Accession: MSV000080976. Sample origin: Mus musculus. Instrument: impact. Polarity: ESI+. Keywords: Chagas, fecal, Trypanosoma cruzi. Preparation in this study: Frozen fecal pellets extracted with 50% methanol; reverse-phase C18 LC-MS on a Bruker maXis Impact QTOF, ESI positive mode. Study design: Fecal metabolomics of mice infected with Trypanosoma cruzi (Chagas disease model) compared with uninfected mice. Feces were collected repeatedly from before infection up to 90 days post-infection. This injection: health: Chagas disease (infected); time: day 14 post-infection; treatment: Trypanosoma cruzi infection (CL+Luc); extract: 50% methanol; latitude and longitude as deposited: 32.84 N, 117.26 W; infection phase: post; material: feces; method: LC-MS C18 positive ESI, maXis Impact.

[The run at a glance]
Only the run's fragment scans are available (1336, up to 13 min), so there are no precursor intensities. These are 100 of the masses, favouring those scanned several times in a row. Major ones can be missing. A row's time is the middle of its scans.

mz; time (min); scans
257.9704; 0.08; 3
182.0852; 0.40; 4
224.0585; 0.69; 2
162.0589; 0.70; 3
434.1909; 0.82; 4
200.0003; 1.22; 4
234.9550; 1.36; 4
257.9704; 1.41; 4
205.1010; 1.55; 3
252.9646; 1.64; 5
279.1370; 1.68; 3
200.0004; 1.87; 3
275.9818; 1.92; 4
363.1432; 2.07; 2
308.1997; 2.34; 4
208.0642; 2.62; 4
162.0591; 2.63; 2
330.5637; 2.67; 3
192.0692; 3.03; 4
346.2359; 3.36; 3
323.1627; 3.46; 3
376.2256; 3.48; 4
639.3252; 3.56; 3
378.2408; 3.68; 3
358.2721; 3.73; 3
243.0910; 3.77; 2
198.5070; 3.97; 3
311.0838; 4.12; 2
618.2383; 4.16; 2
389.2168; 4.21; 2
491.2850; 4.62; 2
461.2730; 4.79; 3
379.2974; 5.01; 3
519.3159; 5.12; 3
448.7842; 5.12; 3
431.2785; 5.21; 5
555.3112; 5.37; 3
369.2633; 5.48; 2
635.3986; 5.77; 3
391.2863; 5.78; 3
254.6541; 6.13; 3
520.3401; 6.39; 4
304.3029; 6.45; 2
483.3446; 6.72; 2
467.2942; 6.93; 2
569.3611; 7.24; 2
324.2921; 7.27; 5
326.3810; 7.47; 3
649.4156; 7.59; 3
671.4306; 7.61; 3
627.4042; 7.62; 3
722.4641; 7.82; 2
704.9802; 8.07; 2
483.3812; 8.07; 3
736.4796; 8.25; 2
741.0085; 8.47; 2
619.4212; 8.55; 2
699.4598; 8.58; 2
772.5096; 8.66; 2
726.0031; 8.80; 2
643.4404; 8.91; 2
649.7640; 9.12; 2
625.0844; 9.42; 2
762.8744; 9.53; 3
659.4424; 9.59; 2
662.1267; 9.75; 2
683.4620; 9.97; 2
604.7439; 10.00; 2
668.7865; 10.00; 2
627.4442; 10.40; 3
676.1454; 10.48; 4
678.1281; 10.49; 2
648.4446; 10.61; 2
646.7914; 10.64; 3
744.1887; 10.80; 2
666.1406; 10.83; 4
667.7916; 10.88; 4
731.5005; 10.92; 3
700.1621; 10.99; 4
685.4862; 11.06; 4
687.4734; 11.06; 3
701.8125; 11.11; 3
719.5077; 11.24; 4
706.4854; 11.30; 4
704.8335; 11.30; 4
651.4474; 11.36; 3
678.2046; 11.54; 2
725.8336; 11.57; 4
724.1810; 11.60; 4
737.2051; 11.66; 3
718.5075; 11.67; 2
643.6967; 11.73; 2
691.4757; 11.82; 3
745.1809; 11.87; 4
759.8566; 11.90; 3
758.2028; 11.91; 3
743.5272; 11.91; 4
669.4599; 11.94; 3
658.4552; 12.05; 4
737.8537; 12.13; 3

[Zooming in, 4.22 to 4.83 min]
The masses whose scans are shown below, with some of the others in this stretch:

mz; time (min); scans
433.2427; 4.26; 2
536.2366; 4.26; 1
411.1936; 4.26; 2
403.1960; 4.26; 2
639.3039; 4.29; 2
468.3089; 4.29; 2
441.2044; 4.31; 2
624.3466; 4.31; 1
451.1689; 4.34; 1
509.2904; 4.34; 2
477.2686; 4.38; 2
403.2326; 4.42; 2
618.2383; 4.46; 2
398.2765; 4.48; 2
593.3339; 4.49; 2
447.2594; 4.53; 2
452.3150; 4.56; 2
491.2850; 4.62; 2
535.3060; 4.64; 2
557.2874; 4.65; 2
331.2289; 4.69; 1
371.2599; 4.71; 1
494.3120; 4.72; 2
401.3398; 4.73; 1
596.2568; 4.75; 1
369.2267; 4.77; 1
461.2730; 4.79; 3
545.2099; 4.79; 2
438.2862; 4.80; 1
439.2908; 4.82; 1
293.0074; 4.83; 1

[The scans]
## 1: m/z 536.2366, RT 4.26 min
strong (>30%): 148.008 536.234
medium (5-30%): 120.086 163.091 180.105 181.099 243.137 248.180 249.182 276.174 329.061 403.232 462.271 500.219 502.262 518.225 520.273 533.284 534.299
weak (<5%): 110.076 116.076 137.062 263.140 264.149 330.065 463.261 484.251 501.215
Neutral losses: H2O to 518.225, 2 H2O to 500.219.

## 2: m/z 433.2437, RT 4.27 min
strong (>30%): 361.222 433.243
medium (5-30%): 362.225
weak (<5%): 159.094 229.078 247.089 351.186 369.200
Ion C19H38NaO9+, likely [M+Na]+ of C19H38O9; structure open. Estimated probability 0.72. Class: Carboxylic acids and derivatives.
Possible structures for C19H38O9 [M+Na]+ (probability):
  CCCCOCCOCCOCCOCCOCCOCCOCCC(=O)O 0.23
  not listed 0.77

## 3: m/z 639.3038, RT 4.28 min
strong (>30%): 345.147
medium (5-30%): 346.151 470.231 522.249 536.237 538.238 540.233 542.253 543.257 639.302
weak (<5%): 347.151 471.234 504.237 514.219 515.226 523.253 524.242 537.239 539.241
Ion formula probably C33H43N4O9+. This scan alone may not settle the call. Estimated probability 0.72.
Assigned peaks:
  639.302 precursor
  542.253 C28H36N3O8+
  540.233 C28H34N3O8+
  538.238 C32H32N3O5+

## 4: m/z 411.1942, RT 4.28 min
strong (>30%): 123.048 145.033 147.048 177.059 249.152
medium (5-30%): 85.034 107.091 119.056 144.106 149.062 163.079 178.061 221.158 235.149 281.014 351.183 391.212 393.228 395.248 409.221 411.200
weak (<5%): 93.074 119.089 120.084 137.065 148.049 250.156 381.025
The ion is C23H27N2O5+. This scan alone may not settle the call.

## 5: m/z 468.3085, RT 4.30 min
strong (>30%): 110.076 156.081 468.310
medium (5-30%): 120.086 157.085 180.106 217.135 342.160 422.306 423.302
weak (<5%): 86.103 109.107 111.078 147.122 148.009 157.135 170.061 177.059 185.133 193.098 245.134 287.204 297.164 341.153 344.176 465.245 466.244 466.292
Ion C24H42N3O6+, likely [M+H]+ of C24H41N3O6; structure open. This scan alone may not settle the call. Estimated probability 0.72.
Assigned peaks:
  468.310 precursor
  422.306 C23H40N3O4+
  217.135 C13H17N2O+
  157.135 C8H17N2O+
  156.081 C11H10N+

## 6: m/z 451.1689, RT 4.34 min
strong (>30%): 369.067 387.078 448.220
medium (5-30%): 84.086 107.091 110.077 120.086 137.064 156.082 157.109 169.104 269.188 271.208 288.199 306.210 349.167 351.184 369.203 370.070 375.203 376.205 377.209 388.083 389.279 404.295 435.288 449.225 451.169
Unknown.

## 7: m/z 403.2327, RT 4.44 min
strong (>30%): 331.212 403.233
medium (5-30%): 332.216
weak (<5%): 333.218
Ion C18H36NaO8+, likely [M+Na]+ of C18H36O8; structure open. Estimated probability 0.85.

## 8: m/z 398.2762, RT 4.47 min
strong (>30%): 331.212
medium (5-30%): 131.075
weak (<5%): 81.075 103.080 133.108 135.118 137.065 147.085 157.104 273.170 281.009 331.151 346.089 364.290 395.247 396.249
Comes out with scan 7, and together they fit one molecule, C18H36O8, as [M+Na]+ there and [M+NH4]+ here. So this ion is probably C18H40NO8+.
Assigned peaks:
  331.212 C17H31O6+

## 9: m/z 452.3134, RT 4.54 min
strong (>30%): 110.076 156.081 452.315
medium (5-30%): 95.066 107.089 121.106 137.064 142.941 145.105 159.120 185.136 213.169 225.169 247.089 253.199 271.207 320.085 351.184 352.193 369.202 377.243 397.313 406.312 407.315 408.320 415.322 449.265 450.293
Ion formula probably C24H42N3O5+.

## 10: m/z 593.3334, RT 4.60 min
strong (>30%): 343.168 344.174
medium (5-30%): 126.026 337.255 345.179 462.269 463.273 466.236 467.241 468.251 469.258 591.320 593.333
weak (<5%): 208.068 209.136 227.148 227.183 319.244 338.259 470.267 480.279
Ion C33H45N4O6+, likely [M+H]+ of C33H44N4O6; structure open. Estimated probability 0.84.
Possible structures for C33H44N4O6 [M+H]+ (probability):
  CCC1=C(C)C(=O)NC1CC1=NC(=Cc2[nH]c(CC3NC(=O)C(CC)C3C)c(C)c2CCC(=O)O)C(CCC(=O)O)=C1C (in silico) 0.12
  CCC=C(C)C(Cc1[nH]c(C=C2N=C(CC3NC(=O)C(C)=C3CC)C(C)=C2CCC(=O)O)c(CCC(=O)O)c1C)NC=O 0.04
  not listed 0.84
Assigned peaks:
  593.333 precursor
  469.258 C28H37O6+
  468.251 C26H34N3O5+
  467.241 C28H35O6+
  466.236 C26H32N3O5+
  462.269 C29H36NO4+
  337.255 C24H33O+
  319.244 C24H31+

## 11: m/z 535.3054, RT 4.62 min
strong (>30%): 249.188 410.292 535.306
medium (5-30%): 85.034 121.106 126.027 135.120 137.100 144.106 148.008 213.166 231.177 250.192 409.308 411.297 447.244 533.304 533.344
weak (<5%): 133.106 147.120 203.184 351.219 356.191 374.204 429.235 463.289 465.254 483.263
Ion formula probably C25H47N2O8S+. Estimated probability 0.64.
Possible structures for C25H46N2O8S [M+H]+ (probability):
  C[N+](C)(C)CC(CC(=O)[O-])OC(=O)CCCCCCCC=CCCCCCC(=O)NCCS(=O)(=O)O (in silico) 0.22
  not listed 0.78
Assigned peaks:
  465.254 C22H41O8S+
  463.289 C22H43N2O6S+
  447.244 C22H39O7S+
  429.235 C22H37O6S+
  409.308 C23H41N2O4+
  374.204 C18H32NO5S+
  356.191 C18H30NO4S+
  351.219 C20H31O5+
  213.166 C16H21+
  203.184 C12H27S+
  148.008 C4H6NO3S+
  147.120 C8H19S+
  133.106 C7H17S+

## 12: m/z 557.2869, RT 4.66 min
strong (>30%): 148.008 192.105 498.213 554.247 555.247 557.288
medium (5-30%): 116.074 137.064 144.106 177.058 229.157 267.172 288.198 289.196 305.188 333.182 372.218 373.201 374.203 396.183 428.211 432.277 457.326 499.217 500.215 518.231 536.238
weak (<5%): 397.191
Ion formula probably C25H46N2NaO8S+. This ion alone may not settle the call. Estimated probability 0.60.
Assigned peaks:
  557.288 precursor
  498.213 C22H37NNaO8S+
  397.191 C17H33O8S+
  396.183 C18H31NNaO5S+
  192.105 C8H18NO2S+
  177.058 C7H13O3S+
  148.008 C4H6NO3S+
  137.064 C5H13O2S+

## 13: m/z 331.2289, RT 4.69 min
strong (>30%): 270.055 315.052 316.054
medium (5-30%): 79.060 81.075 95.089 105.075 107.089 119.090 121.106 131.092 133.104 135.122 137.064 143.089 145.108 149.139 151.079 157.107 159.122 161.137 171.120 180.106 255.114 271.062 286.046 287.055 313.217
Ion formula probably C21H31O3+. This scan alone may not settle the call. Much of the strong signal is not assigned to this ion.

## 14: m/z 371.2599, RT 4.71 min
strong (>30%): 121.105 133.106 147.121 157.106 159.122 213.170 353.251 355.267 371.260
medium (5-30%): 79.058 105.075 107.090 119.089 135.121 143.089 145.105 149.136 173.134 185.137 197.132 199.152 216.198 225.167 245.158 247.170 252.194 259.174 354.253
The ion is C24H35O3+. Much of the strong signal is not assigned to this ion.

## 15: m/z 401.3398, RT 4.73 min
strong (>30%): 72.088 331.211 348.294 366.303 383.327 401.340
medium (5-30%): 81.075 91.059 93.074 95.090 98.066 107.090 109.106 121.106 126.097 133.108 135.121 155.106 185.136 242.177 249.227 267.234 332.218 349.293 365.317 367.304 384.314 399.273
Ion C22H45N2O4+, likely [M+H]+ of C22H44N2O4; structure open.

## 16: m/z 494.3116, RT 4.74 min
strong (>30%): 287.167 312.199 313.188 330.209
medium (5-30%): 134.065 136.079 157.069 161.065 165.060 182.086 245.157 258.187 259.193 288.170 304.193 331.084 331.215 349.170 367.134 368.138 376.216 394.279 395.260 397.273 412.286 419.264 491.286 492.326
Ion formula probably C27H44NO7+. This spectrum alone may not be enough to confirm it.

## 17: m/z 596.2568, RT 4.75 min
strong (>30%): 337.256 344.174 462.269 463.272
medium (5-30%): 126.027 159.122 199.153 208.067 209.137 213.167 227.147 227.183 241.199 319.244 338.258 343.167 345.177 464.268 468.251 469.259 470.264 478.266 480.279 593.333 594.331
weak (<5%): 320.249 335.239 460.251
[M+H]+ of C26H45NO10S2; a weak lead is 3-Sulfocholyltaurine, CC(CCC(=O)NCCS(=O)(=O)O)C1CCC2C3C(O)CC4CC(OS(=O)(=O)O)CCC4(C)C3CC(O)C12C or something close to it. Estimated probability 0.52. Class: Steroids and steroid derivatives.
Possible structures for C26H45NO10S2 [M+H]+ (probability):
  3-Sulfocholyltaurine, CC(CCC(=O)NCCS(=O)(=O)O)C1CCC2C3C(O)CC4CC(OS(=O)(=O)O)CCC4(C)C3CC(O)C12C 0.42
  CC(CCC(=O)NCCS(=O)(=O)O)C1CCC2C3C(OS(=O)(=O)O)CC4CC(O)CCC4(C)C3CC(O)C12C 0.06
  not listed 0.52
Assigned peaks:
  468.251 C21H42NO6S2+
  319.244 C24H31+
  241.199 C15H29S+
  227.147 C13H23OS+
  209.137 C13H21S+
  208.067 C7H14NO4S+
  199.153 C12H23S+
  159.122 C9H19S+

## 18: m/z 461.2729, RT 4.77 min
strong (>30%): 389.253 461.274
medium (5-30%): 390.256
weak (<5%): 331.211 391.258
Ion C21H42NaO9+, likely [M+Na]+ of C21H42O9; structure open. Estimated probability 0.78.
Possible structures for C21H42O9 [M+Na]+ (probability):
  CC(O)COC(C)COC(C)COC(C)COC(C)COC(C)COCCC(=O)O 0.24
  CC(O)COC(C)COC(C)COC(C)COC(C)COC(C)COC(C)C(=O)O (in silico) 0.11
  not listed 0.65

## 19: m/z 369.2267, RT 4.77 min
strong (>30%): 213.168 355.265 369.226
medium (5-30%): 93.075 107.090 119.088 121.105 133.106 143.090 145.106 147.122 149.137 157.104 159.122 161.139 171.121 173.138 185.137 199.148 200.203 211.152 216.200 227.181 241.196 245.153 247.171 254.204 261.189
The ion is C18H34NaO6+. This ion alone may not settle the call. Much of the strong signal is not assigned to this ion.

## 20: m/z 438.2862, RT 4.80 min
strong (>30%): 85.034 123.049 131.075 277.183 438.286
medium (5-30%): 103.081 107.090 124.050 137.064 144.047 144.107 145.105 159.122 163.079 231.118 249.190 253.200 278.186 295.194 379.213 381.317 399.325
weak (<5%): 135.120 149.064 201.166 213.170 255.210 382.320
Ion formula probably C24H40NO6+. This scan alone may not settle the call.

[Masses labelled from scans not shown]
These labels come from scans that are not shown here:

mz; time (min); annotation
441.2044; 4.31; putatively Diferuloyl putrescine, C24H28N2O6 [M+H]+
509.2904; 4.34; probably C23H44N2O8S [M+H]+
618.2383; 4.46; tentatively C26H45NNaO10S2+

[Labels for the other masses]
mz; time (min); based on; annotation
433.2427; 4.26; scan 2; probably C19H38O9 [M+Na]+
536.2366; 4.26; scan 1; unknown
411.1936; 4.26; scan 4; probably C23H27N2O5+
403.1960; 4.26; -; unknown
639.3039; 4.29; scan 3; tentatively C33H43N4O9+
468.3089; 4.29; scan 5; probably C24H41N3O6 [M+H]+
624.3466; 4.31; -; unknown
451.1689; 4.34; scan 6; unknown
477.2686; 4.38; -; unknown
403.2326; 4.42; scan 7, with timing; probably [M+Na]+ of the molecule that gives 398.2765 (C18H36O8)
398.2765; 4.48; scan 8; probably C18H36O8 [M+NH4]+
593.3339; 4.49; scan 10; probably C33H44N4O6 [M+H]+
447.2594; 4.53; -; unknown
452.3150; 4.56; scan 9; tentatively C24H42N3O5+
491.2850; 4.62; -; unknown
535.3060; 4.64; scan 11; tentatively C25H47N2O8S+
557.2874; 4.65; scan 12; tentatively C25H46N2NaO8S+
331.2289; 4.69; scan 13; tentatively C21H31O3+ (the spectrum may be mixed)
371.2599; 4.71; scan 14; probably C24H35O3+ (the spectrum may be mixed)
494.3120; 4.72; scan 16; tentatively C27H44NO7+
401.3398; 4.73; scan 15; probably C22H44N2O4 [M+H]+
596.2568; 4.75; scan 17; tentatively 3-Sulfocholyltaurine or an isomer, C26H45NO10S2 [M+H]+
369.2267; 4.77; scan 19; probably C18H34NaO6+ (the spectrum may be mixed)
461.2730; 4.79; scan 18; probably C21H42O9 [M+Na]+
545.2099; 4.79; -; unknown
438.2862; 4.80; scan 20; tentatively C24H40NO6+
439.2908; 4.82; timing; probably [M+H]+ of the molecule that gives 461.2730 (C21H42O9)
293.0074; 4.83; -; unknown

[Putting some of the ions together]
- At 4.48 min, 2 masses probably come from one molecule, C18H36O8: 398.2765 [M+NH4]+ and 403.2326 [M+Na]+.
- At 4.79 min, 2 masses probably come from one molecule, C21H42O9: 461.2730 [M+Na]+ and 439.2908 [M+H]+.